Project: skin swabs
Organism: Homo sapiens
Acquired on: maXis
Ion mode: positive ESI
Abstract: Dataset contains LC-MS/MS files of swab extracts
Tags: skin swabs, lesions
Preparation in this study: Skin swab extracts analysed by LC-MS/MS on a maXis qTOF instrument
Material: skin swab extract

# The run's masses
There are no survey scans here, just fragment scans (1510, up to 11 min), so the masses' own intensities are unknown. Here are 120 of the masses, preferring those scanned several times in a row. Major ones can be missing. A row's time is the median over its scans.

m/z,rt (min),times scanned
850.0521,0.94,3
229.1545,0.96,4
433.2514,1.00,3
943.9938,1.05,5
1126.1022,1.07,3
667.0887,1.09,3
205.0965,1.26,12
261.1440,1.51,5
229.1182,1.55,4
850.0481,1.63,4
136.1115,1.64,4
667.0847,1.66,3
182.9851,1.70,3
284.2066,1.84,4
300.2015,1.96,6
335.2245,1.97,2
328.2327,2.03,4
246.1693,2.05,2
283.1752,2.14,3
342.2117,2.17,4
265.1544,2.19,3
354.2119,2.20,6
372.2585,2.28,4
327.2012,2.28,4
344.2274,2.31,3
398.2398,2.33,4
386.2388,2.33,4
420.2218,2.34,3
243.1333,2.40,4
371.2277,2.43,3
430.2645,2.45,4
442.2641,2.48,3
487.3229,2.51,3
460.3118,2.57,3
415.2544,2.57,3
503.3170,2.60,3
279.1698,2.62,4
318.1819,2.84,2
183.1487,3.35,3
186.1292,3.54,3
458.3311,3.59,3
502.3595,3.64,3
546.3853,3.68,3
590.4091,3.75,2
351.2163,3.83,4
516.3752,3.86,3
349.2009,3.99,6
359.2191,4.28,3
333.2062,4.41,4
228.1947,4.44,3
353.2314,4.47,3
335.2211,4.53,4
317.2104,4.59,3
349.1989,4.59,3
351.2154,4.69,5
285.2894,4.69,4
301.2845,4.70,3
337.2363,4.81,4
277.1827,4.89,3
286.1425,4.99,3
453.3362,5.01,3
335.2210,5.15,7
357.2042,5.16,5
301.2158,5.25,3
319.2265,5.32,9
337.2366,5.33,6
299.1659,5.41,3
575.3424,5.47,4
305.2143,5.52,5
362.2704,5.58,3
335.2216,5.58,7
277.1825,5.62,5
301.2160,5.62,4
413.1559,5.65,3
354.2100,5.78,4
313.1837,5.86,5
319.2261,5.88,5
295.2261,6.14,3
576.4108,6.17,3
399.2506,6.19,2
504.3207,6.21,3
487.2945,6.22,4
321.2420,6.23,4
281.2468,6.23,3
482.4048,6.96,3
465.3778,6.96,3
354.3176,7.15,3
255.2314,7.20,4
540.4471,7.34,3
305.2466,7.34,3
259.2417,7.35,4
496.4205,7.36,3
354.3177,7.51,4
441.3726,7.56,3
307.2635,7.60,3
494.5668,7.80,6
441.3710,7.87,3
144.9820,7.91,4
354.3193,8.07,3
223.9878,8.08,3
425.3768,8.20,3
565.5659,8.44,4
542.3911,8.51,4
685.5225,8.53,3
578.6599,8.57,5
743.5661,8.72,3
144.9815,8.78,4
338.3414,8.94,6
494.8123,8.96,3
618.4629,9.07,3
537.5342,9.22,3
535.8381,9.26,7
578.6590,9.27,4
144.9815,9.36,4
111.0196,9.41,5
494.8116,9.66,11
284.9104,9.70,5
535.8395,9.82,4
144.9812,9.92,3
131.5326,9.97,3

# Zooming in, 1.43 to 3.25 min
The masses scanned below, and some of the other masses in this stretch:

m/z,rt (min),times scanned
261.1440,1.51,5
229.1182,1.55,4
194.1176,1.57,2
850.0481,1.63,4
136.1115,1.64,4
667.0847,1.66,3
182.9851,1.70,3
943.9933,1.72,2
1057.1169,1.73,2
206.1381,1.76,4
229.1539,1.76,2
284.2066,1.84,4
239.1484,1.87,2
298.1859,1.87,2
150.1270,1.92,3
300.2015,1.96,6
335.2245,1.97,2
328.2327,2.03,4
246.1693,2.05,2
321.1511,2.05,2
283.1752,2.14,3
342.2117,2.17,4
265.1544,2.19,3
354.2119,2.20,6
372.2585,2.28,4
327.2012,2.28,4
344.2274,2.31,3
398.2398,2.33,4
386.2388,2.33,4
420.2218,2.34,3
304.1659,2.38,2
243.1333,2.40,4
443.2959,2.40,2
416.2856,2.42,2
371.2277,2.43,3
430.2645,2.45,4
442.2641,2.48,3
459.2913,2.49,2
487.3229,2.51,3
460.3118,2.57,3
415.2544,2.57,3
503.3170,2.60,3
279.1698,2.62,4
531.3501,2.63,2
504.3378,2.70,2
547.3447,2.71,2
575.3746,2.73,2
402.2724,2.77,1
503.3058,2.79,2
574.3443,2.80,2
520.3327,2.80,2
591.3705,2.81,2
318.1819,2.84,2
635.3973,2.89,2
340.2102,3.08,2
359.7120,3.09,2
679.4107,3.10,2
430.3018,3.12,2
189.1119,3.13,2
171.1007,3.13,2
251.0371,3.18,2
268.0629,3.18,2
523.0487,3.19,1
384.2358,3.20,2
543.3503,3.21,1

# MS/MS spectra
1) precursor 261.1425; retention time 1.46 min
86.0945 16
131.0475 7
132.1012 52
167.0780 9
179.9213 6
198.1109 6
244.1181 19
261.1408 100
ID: [M+H]+ of C11H20N2O5; a weak lead is 2-[[(4S)-4-amino-4-carboxybutanoyl]amino]hexanoic acid, CCCCC(NC(=O)CCC(N)C(=O)O)C(=O)O or something close to it. Confidence 0.53.
Peak formulas, by exact mass:
  244.1181 = C11H18NO5+ (loss of NH3)
  198.1109 = C10H16NO3+ (loss of CH5NO2)
  132.1012 = C6H14NO2+ (loss of C5H7NO3)
  131.0475 = C9H7O+
  86.0945 = C5H12N+ (loss of C6H9NO5)

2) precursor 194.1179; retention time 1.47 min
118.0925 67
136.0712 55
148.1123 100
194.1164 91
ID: Likely formula C11H15NO2 ([M+H]+, ion C11H16NO2+).

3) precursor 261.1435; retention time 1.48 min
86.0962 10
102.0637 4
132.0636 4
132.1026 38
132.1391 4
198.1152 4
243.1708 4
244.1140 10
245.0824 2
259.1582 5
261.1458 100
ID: [M+H]+ of C11H20N2O5; a weak lead is 2-[[(4S)-4-amino-4-carboxybutanoyl]amino]hexanoic acid, CCCCC(NC(=O)CCC(N)C(=O)O)C(=O)O or something close to it. Confidence 0.53.
Peak formulas, by exact mass:
  261.1458 = C11H21N2O5+ (precursor)
  132.1391 = C7H18NO+ (loss of C4H3NO4)
  132.1026 = C6H14NO2+ (loss of C5H7NO3)
  132.0636 = C5H10NO3+ (loss of C6H11NO2)
  86.0962 = C5H12N+ (loss of C6H9NO5)

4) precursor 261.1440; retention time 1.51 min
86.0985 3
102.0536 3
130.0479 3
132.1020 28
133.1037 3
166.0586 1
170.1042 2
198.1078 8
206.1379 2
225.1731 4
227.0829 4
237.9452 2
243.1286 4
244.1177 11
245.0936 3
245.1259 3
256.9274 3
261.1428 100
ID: [M+H]+ of C11H20N2O5; a weak lead is gamma-Glutamylleucine, CC(C)CC(NC(=O)CCC(N)C(=O)O)C(=O)O or something close to it. Confidence 0.63.
Peak formulas, by exact mass:
  261.1428 = C11H21N2O5+ (precursor)
  244.1177 = C11H18NO5+ (loss of NH3)
  206.1379 = C9H20NO4+ (loss of C2HNO)
  132.1020 = C6H14NO2+ (loss of C5H7NO3)
  130.0479 = C5H8NO3+ (loss of C6H13NO2)
  102.0536 = C4H8NO2+ (loss of C7H13NO3)

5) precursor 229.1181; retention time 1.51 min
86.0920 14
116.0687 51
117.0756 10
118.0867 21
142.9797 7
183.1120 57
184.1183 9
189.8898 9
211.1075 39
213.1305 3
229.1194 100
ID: [M+H]+ of C10H16N2O4; a weak lead is Pyroglutamylvaline, CC(C)C(NC(=O)C1CCC(=O)N1)C(=O)O or something close to it. Confidence 0.51. Likely class: Carboxylic acids and derivatives.
Possible structures for C10H16N2O4 [M+H]+ (probability):
  Pyroglutamylvaline, CC(C)C(NC(=O)C1CCC(=O)N1)C(=O)O: 31%
  3-(3,6-dioxo-5-propan-2-ylpiperazin-2-yl)propanoic acid, CC(C)C1NC(=O)C(CCC(=O)O)NC1=O: 11%
  something else: 58%
Peak formulas, by exact mass:
  229.1194 = C10H17N2O4+ (precursor)
  211.1075 = C10H15N2O3+ (loss of H2O)
  183.1120 = C9H15N2O2+ (loss of CH2O2)
  118.0867 = C5H12NO2+ (loss of C5H5NO2)
  116.0687 = C5H10NO2+ (loss of C5H7NO2)

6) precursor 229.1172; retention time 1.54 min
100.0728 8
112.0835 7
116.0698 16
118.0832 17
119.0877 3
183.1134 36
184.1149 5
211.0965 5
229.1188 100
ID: Likely formula C10H16N2O4 ([M+H]+, ion C10H17N2O4+). A better scan would help confirm this. Confidence 0.87.
Possible structures for C10H16N2O4 [M+H]+ (probability):
  Pyroglutamylvaline, CC(C)C(NC(=O)C1CCC(=O)N1)C(=O)O: 28%
  3-(3,6-dioxo-5-propan-2-ylpiperazin-2-yl)propanoic acid, CC(C)C1NC(=O)C(CCC(=O)O)NC1=O: 10%
  something else: 62%
Peak formulas, by exact mass:
  229.1188 = C10H17N2O4+ (precursor)
  183.1134 = C9H15N2O2+ (loss of CH2O2)
  116.0698 = C5H10NO2+ (loss of C5H7NO2)

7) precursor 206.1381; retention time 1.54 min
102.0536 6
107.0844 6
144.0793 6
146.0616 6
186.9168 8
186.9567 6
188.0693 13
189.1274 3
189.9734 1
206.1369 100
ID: Ion formula C9H20NO4+; adduct and structure open. A better scan would help confirm this.

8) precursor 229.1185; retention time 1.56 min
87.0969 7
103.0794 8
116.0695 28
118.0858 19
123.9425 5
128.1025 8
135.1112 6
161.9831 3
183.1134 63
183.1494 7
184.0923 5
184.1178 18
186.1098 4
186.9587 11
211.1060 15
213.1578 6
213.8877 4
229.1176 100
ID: Likely formula C10H16N2O4 ([M+H]+, ion C10H17N2O4+). A better scan would help confirm this. Confidence 0.82.
Possible structures for C10H16N2O4 [M+H]+ (probability):
  Pyroglutamylvaline, CC(C)C(NC(=O)C1CCC(=O)N1)C(=O)O: 24%
  something else: 76%
Peak formulas, by exact mass:
  229.1176 = C10H17N2O4+ (precursor)
  211.1060 = C10H15N2O3+ (loss of H2O)
  183.1134 = C9H15N2O2+ (loss of CH2O2)
  118.0858 = C5H12NO2+ (loss of C5H5NO2)
  116.0695 = C5H10NO2+ (loss of C5H7NO2)

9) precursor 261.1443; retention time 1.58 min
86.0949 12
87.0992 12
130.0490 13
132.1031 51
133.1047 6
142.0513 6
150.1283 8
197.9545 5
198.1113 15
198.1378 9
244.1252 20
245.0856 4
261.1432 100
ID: Likely formula C11H20N2O5 ([M+H]+, ion C11H21N2O5+). A better scan would help confirm this. Confidence 0.89.
Possible structures for C11H20N2O5 [M+H]+ (probability):
  gamma-Glutamylleucine, CC(C)CC(NC(=O)CCC(N)C(=O)O)C(=O)O: 31%
  gamma-Glu-Ile, CCC(C)C(NC(=O)CCC(N)C(=O)O)C(=O)O: 15%
  Glu-Leu, CC(C)CC(NC(=O)C(N)CCC(=O)O)C(=O)O: 8%
  2-[[(4S)-4-amino-4-carboxybutanoyl]amino]hexanoic acid, CCCCC(NC(=O)CCC(N)C(=O)O)C(=O)O: 5%
  something else: 41%
Peak formulas, by exact mass:
  261.1432 = C11H21N2O5+ (precursor)
  198.1113 = C10H16NO3+ (loss of CH5NO2)
  150.1283 = C10H16N+ (loss of CH5NO5)
  142.0513 = C6H8NO3+ (loss of C5H13NO2)
  132.1031 = C6H14NO2+ (loss of C5H7NO3)
  130.0490 = C5H8NO3+ (loss of C6H13NO2)
  86.0949 = C5H12N+ (loss of C6H9NO5)

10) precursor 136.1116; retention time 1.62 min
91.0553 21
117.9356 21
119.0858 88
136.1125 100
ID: Ion formula C9H14N+; adduct and structure open. Confidence 1.00.
Peak formulas, by exact mass:
  136.1125 = C9H14N+ (precursor)
  119.0858 = C9H11+ (loss of NH3)
  91.0553 = C7H7+ (loss of C2H7N)

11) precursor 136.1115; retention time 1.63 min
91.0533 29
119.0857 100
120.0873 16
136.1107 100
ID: Ion formula C9H14N+; adduct and structure open. Confidence 1.00. Likely class: Benzene and substituted derivatives.
Peak formulas, by exact mass:
  136.1107 = C9H14N+ (precursor)
  119.0857 = C9H11+ (loss of NH3)
  91.0533 = C7H7+ (loss of C2H7N)

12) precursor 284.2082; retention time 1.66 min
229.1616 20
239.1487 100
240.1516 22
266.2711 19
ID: Likely formula C12H26O6 ([M+NH4]+, ion C12H30NO6+). Confidence 0.81. Likely class: Organooxygen compounds. A better scan would help confirm this.
Possible structures for C12H26O6 [M+NH4]+ (probability):
  3,6,9,12,15-Pentaoxaheptadecan-1-ol, CCOCCOCCOCCOCCOCCO: 44%
  something else: 56%
Peak formulas, by exact mass:
  239.1487 = C10H23O6+ (loss of C2H7N)

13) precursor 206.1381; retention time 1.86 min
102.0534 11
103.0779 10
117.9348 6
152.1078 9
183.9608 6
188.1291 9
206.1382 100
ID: Ion formula C9H20NO4+; adduct and structure open. Confidence 1.00.
Peak formulas, by exact mass:
  206.1382 = C9H20NO4+ (precursor)
  188.1291 = C9H18NO3+ (loss of H2O)
  152.1078 = C9H14NO+ (loss of 3 H2O)
  102.0534 = C4H8NO2+ (loss of C5H12O2)

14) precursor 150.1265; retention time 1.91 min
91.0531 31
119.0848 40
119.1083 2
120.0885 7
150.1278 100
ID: Ion formula C10H16N+; adduct and structure open. Confidence 1.00. Likely class: Benzene and substituted derivatives.
Peak formulas, by exact mass:
  150.1278 = C10H16N+ (precursor)
  119.0848 = C9H11+ (loss of CH5N)
  91.0531 = C7H7+ (loss of C3H9N)

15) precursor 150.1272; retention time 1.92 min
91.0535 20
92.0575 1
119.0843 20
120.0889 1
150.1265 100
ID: Ion formula C10H16N+; adduct and structure open. Confidence 1.00. Likely class: Benzene and substituted derivatives.
Peak formulas, by exact mass:
  150.1265 = C10H16N+ (precursor)
  119.0843 = C9H11+ (loss of CH5N)
  91.0535 = C7H7+ (loss of C3H9N)

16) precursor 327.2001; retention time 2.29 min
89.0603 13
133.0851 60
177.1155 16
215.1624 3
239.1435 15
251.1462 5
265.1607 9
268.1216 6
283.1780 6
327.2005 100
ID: C14H30O8, seen as [M+H]+; assigned to heptaethylene glycol, OCCOCCOCCOCCOCCOCCOCCO. Confidence 0.92.
Possible structures for C14H30O8 [M+H]+ (probability):
  heptaethylene glycol, OCCOCCOCCOCCOCCOCCOCCO: 92%
  something else: 8%
Peak formulas, by exact mass:
  327.2005 = C14H31O8+ (precursor)
  283.1780 = C12H27O7+ (loss of C2H4O)
  251.1462 = C11H23O6+ (loss of C3H8O2)
  215.1624 = C12H23O3+
  133.0851 = C6H13O3+ (loss of C8H18O5)
  89.0603 = C4H9O2+

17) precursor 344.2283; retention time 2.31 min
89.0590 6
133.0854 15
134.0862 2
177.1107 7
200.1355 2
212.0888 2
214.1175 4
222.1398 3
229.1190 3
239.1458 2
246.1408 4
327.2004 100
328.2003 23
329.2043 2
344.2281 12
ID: Elutes with scan 16, and the two masses fit one molecule, C14H30O8, as [M+H]+ there and [M+NH4]+ here. C14H30O8, seen as [M+NH4]+; assigned to heptaethylene glycol, OCCOCCOCCOCCOCCOCCOCCO. Confidence 0.95.
Possible structures for C14H30O8 [M+NH4]+ (probability):
  heptaethylene glycol, OCCOCCOCCOCCOCCOCCOCCO: 95%
  something else: 5%
Peak formulas, by exact mass:
  344.2281 = C14H34NO8+ (precursor)
  327.2004 = C14H31O8+ (loss of NH3)
  177.1107 = C8H17O4+
  133.0854 = C6H13O3+
  89.0590 = C4H9O2+

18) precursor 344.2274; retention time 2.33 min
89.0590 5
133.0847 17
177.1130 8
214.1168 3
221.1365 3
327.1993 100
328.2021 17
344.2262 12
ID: Appears at about the same time as scan 16, and the two masses fit one molecule, C14H30O8, as [M+H]+ there and [M+NH4]+ here. C14H30O8, seen as [M+NH4]+; assigned to heptaethylene glycol, OCCOCCOCCOCCOCCOCCOCCO. Confidence 0.97. Likely class: Organooxygen compounds.
Possible structures for C14H30O8 [M+NH4]+ (probability):
  heptaethylene glycol, OCCOCCOCCOCCOCCOCCOCCO: 97%
  something else: 3%
Peak formulas, by exact mass:
  344.2262 = C14H34NO8+ (precursor)
  327.1993 = C14H31O8+ (loss of NH3)
  177.1130 = C8H17O4+
  133.0847 = C6H13O3+
  89.0590 = C4H9O2+

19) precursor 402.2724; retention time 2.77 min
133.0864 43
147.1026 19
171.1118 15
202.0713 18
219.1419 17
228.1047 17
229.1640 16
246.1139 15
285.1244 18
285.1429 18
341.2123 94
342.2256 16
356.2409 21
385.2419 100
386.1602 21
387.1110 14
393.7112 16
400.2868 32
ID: Ranked ion formulas (unconfirmed): C21H37N3NaO3+, score 0.12. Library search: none.

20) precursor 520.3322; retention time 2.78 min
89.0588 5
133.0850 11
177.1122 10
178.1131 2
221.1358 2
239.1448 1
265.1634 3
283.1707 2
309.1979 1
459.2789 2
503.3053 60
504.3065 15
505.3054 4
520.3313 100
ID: Likely undecaethylene glycol, OCCOCCOCCOCCOCCOCCOCCOCCOCCOCCOCCO (C22H46O12, [M+NH4]+). Confidence 0.85.
Possible structures for C22H46O12 [M+NH4]+ (probability):
  undecaethylene glycol, OCCOCCOCCOCCOCCOCCOCCOCCOCCOCCOCCO: 85%
  something else: 15%
Peak formulas, by exact mass:
  503.3053 = C22H47O12+ (loss of NH3)
  265.1634 = C12H25O6+
  177.1122 = C8H17O4+
  133.0850 = C6H13O3+
  89.0588 = C4H9O2+

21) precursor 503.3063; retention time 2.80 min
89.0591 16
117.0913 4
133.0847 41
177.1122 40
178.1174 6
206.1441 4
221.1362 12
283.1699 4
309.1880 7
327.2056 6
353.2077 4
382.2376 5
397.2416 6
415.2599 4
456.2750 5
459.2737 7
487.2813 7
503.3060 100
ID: Elutes with scan 20, and the two masses fit one molecule, C22H46O12, as [M+NH4]+ there and [M+H]+ here. So this ion is probably C22H47O12+.
Peak formulas, by exact mass:
  503.3060 = C22H47O12+ (precursor)
  397.2416 = C18H37O9+ (loss of C4H10O3)
  309.1880 = C14H29O7+ (loss of C8H18O5)
  221.1362 = C10H21O5+
  177.1122 = C8H17O4+
  133.0847 = C6H13O3+
  117.0913 = C6H13O2+
  89.0591 = C4H9O2+

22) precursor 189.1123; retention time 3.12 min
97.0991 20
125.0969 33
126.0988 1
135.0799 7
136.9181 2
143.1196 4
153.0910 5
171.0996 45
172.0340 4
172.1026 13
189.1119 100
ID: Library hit: Azelaic acid; C9H16O4; [M+H]+; O=C(O)CCCCCCCC(=O)O.
Peak formulas, by exact mass:
  189.1119 = C9H17O4+ (precursor)
  171.0996 = C9H15O3+ (loss of H2O)
  153.0910 = C9H13O2+ (loss of 2 H2O)
  135.0799 = C9H11O+ (loss of 3 H2O)
  125.0969 = C8H13O+ (loss of CH2O2 + H2O)

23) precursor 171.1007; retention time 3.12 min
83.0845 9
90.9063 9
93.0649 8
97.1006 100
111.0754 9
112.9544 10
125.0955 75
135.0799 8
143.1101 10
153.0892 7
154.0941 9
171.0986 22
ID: Comes out with scan 22, and the two masses fit one molecule, C9H16O4, as [M+H]+ there and [M+H-H2O]+ here. The ion is then C9H15O3+.
Peak formulas, by exact mass:
  153.0892 = C9H13O2+ (loss of H2O)
  135.0799 = C9H11O+ (loss of 2 H2O)
  125.0955 = C8H13O+ (loss of CH2O2)
  97.1006 = C7H13+ (loss of C2H2O3)
  83.0845 = C6H11+ (loss of C3H4O3)

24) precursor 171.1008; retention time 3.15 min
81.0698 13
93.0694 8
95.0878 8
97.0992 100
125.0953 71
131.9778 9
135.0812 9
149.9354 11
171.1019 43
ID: Appears at about the same time as scan 22, and together they fit one molecule, C9H16O4, as [M+H]+ there and [M+H-H2O]+ here. That would make the ion C9H15O3+.
Peak formulas, by exact mass:
  171.1019 = C9H15O3+ (precursor)
  135.0812 = C9H11O+ (loss of 2 H2O)
  125.0953 = C8H13O+ (loss of CH2O2)
  97.0992 = C7H13+ (loss of C2H2O3)
  93.0694 = C7H9+ (loss of C2H6O3)
  81.0698 = C6H9+ (loss of C3H6O3)

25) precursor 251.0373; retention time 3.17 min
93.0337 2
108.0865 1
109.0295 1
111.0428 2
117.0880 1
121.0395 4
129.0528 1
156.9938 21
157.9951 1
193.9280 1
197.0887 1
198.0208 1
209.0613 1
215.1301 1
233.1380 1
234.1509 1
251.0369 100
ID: Ion formula C12H11O4S+; adduct and structure open. Another ion of the same compound would help confirm this. Confidence 0.96.
Peak formulas, by exact mass:
  251.0369 = C12H11O4S+ (precursor)
  156.9938 = C6H5O3S+ (loss of C6H6O)
  111.0428 = C6H7O2+ (loss of C6H4O2S)
  109.0295 = C6H5O2+ (loss of C6H6O2S)
  93.0337 = C6H5O+ (loss of C6H6O3S)

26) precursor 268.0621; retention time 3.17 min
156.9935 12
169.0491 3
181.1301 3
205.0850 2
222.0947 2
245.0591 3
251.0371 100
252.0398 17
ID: Ion formula C12H14NO4S+; adduct and structure open. Confidence 0.99.
Possible structures for C12H10O4S [M+NH4]+ (probability):
  Bisphenol S, O=S(=O)(c1ccc(O)cc1)c1ccc(O)cc1: 21%
  something else: 79%
Peak formulas, by exact mass:
  251.0371 = C12H11O4S+ (loss of NH3)
  156.9935 = C6H5O3S+ (loss of C6H9NO)

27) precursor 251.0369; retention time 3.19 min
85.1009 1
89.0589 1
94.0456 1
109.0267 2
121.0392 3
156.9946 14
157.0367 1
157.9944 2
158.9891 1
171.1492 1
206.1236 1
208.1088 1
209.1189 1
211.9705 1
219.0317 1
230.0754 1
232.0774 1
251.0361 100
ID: Ion formula C12H11O4S+; adduct and structure open. Another ion of the same compound would help confirm this. Confidence 0.97.
Peak formulas, by exact mass:
  251.0361 = C12H11O4S+ (precursor)
  156.9946 = C6H5O3S+ (loss of C6H6O)
  109.0267 = C6H5O2+ (loss of C6H6O2S)

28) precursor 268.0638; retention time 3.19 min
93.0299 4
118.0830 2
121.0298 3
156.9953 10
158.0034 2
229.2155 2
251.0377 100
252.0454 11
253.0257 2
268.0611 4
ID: Ion formula C12H14NO4S+; adduct and structure open. Confidence 0.99.
Possible structures for C12H10O4S [M+NH4]+ (probability):
  Bisphenol S, O=S(=O)(c1ccc(O)cc1)c1ccc(O)cc1: 21%
  something else: 79%
Peak formulas, by exact mass:
  268.0611 = C12H14NO4S+ (precursor)
  251.0377 = C12H11O4S+ (loss of NH3)
  156.9953 = C6H5O3S+ (loss of C6H9NO)

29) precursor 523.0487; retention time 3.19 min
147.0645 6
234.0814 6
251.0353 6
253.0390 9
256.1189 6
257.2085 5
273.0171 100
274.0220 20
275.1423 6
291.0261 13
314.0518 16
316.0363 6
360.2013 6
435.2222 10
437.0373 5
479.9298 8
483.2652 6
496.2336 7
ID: [2M+Na]+ of C12H10O4S; best candidate, uncertain: Bisphenol S, O=S(=O)(c1ccc(O)cc1)c1ccc(O)cc1. Another ion of the same compound would help confirm this. Confidence 0.64.
Peak formulas, by exact mass:
  253.0390 = C8H13O7S+
  147.0645 = C6H11O4+

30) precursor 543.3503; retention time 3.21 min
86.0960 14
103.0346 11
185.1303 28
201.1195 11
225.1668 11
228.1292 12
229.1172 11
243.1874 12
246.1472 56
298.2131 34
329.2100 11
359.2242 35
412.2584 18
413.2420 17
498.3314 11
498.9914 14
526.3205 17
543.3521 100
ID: Best ion formula, uncertain: C25H47N6O7+. Confidence 0.57.
Peak formulas, by exact mass:
  543.3521 = C25H47N6O7+ (precursor)
  526.3205 = C25H44N5O7+ (loss of NH3)
  498.3314 = C24H44N5O6+ (loss of CH3NO)
  243.1874 = C16H23N2+
  228.1292 = C5H18N5O5+
  225.1668 = C6H21N6O3+
  86.0960 = C5H12N+

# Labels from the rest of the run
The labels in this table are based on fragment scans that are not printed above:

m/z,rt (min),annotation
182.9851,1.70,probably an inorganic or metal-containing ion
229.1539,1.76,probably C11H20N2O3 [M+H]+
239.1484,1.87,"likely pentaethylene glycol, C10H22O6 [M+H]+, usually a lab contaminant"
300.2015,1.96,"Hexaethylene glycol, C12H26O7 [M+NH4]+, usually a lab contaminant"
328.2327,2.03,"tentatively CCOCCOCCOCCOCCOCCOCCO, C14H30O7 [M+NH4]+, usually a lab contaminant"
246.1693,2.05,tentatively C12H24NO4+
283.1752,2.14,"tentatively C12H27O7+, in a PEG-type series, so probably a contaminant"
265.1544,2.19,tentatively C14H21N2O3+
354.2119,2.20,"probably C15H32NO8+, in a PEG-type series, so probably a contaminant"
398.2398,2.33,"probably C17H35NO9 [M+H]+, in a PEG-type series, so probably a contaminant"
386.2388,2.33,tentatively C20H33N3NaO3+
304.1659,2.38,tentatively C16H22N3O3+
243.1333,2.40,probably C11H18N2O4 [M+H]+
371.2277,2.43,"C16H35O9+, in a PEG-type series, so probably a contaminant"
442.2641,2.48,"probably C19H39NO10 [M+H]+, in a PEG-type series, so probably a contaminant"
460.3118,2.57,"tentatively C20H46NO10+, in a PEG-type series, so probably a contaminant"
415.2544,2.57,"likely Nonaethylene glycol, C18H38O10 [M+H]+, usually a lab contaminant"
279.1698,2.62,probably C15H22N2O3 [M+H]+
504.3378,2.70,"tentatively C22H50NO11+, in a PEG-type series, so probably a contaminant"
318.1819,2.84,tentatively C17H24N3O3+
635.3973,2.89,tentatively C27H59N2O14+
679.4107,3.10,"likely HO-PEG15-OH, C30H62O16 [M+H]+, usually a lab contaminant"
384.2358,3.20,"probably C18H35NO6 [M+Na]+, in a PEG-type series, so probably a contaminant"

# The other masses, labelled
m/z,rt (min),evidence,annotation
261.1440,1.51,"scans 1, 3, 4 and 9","tentatively 2-[[(4S)-4-amino-4-carboxybutanoyl]amino]hexanoic acid or an isomer, C11H20N2O5 [M+H]+"
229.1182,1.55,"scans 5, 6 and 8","tentatively Pyroglutamylvaline or an isomer, C10H16N2O4 [M+H]+"
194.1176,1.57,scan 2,probably C11H15NO2 [M+H]+
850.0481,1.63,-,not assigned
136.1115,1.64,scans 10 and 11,C9H14N+
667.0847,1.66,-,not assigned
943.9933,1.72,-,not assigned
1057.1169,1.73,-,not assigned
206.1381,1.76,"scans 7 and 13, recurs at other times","probably C9H20NO4+ (perhaps background, or a peak's tail)"
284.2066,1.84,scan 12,"probably C12H26O6 [M+NH4]+, in a PEG-type series, so probably a contaminant"
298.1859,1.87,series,"probably an ethoxylated polymer, one of a series with steps of C2H4O"
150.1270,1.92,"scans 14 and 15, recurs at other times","C10H16N+ (perhaps background, or a peak's tail)"
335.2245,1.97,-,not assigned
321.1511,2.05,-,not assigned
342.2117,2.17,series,"probably an ethoxylated polymer, one of a series with steps of C2H4O"
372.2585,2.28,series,"probably an ethoxylated polymer, one of a series with steps of C2H4O"
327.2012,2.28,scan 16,"heptaethylene glycol, C14H30O8 [M+H]+, usually a lab contaminant"
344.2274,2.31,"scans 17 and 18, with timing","probably [M+NH4]+ of the molecule that gives 327.2012 (heptaethylene glycol), usually a lab contaminant"
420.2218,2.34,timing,"probably [M+Na]+ of the molecule that gives 398.2398 (C17H35NO9), in a PEG-type series, so probably a contaminant"
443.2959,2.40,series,"probably an ethoxylated polymer, one of a series with steps of C2H4O"
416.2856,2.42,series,"probably an ethoxylated polymer, one of a series with steps of C2H4O"
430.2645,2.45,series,"probably an ethoxylated polymer, one of a series with steps of C2H4O"
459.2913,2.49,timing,"probably [M+NH4]+ of the molecule that gives 442.2641 (C19H39NO10), in a PEG-type series, so probably a contaminant"
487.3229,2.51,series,"probably an ethoxylated polymer, one of a series with steps of C2H4O"
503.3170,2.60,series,"probably an ethoxylated polymer, one of a series with steps of C2H4O"
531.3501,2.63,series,"probably an ethoxylated polymer, one of a series with steps of C2H4O"
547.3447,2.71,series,"probably an ethoxylated polymer, one of a series with steps of C2H4O"
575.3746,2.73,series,"probably an ethoxylated polymer, one of a series with steps of C2H4O"
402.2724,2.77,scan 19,not assigned
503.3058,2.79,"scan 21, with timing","probably [M+H]+ of the molecule that gives 520.3327 (likely undecaethylene glycol), usually a lab contaminant"
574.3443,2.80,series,"probably an ethoxylated polymer, one of a series with steps of C2H4O"
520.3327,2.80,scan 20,"likely undecaethylene glycol, C22H46O12 [M+NH4]+, usually a lab contaminant"
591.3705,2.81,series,"probably an ethoxylated polymer, one of a series with steps of C2H4O"
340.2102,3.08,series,"probably an ethoxylated polymer, one of a series with steps of C2H4O"
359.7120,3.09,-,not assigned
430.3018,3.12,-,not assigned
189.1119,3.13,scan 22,"putatively Azelaic acid, C9H16O4 [M+H]+"
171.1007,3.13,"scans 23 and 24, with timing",probably [M+H-H2O]+ of the molecule that gives 189.1119 (putatively Azelaic acid)
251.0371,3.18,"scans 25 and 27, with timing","probably [M+H]+ of the molecule that gives 523.0487 (tentatively Bisphenol S), usually a lab contaminant"
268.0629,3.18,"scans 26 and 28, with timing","probably [M+NH4]+ of the molecule that gives 523.0487 (tentatively Bisphenol S), usually a lab contaminant"
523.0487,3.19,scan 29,"tentatively Bisphenol S, C12H10O4S [2M+Na]+, usually a lab contaminant"
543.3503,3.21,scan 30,tentatively C25H47N6O7+

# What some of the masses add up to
- At 2.28 min, 2 masses probably come from one molecule, heptaethylene glycol (C14H30O8), usually a lab contaminant: 327.2012 [M+H]+ and 344.2274 [M+NH4]+.
- At 2.33 min, 2 masses probably come from one molecule, C17H35NO9, in a PEG-type series, so probably a contaminant: 398.2398 [M+H]+ and 420.2218 [M+Na]+.
- At 2.48 min, 2 masses probably come from one molecule, C19H39NO10, in a PEG-type series, so probably a contaminant: 442.2641 [M+H]+ and 459.2913 [M+NH4]+.
- At 2.80 min, 2 masses probably come from one molecule, likely undecaethylene glycol (C22H46O12), usually a lab contaminant: 520.3327 [M+NH4]+ and 503.3058 [M+H]+.
- At 3.13 min, 2 masses probably come from one molecule, putatively Azelaic acid (C9H16O4): 189.1119 [M+H]+ and 171.1007 [M+H-H2O]+.
- At 3.19 min, 3 masses probably come from one molecule, tentatively Bisphenol S (C12H10O4S), usually a lab contaminant: 523.0487 [2M+Na]+, 251.0371 [M+H]+ and 268.0629 [M+NH4]+.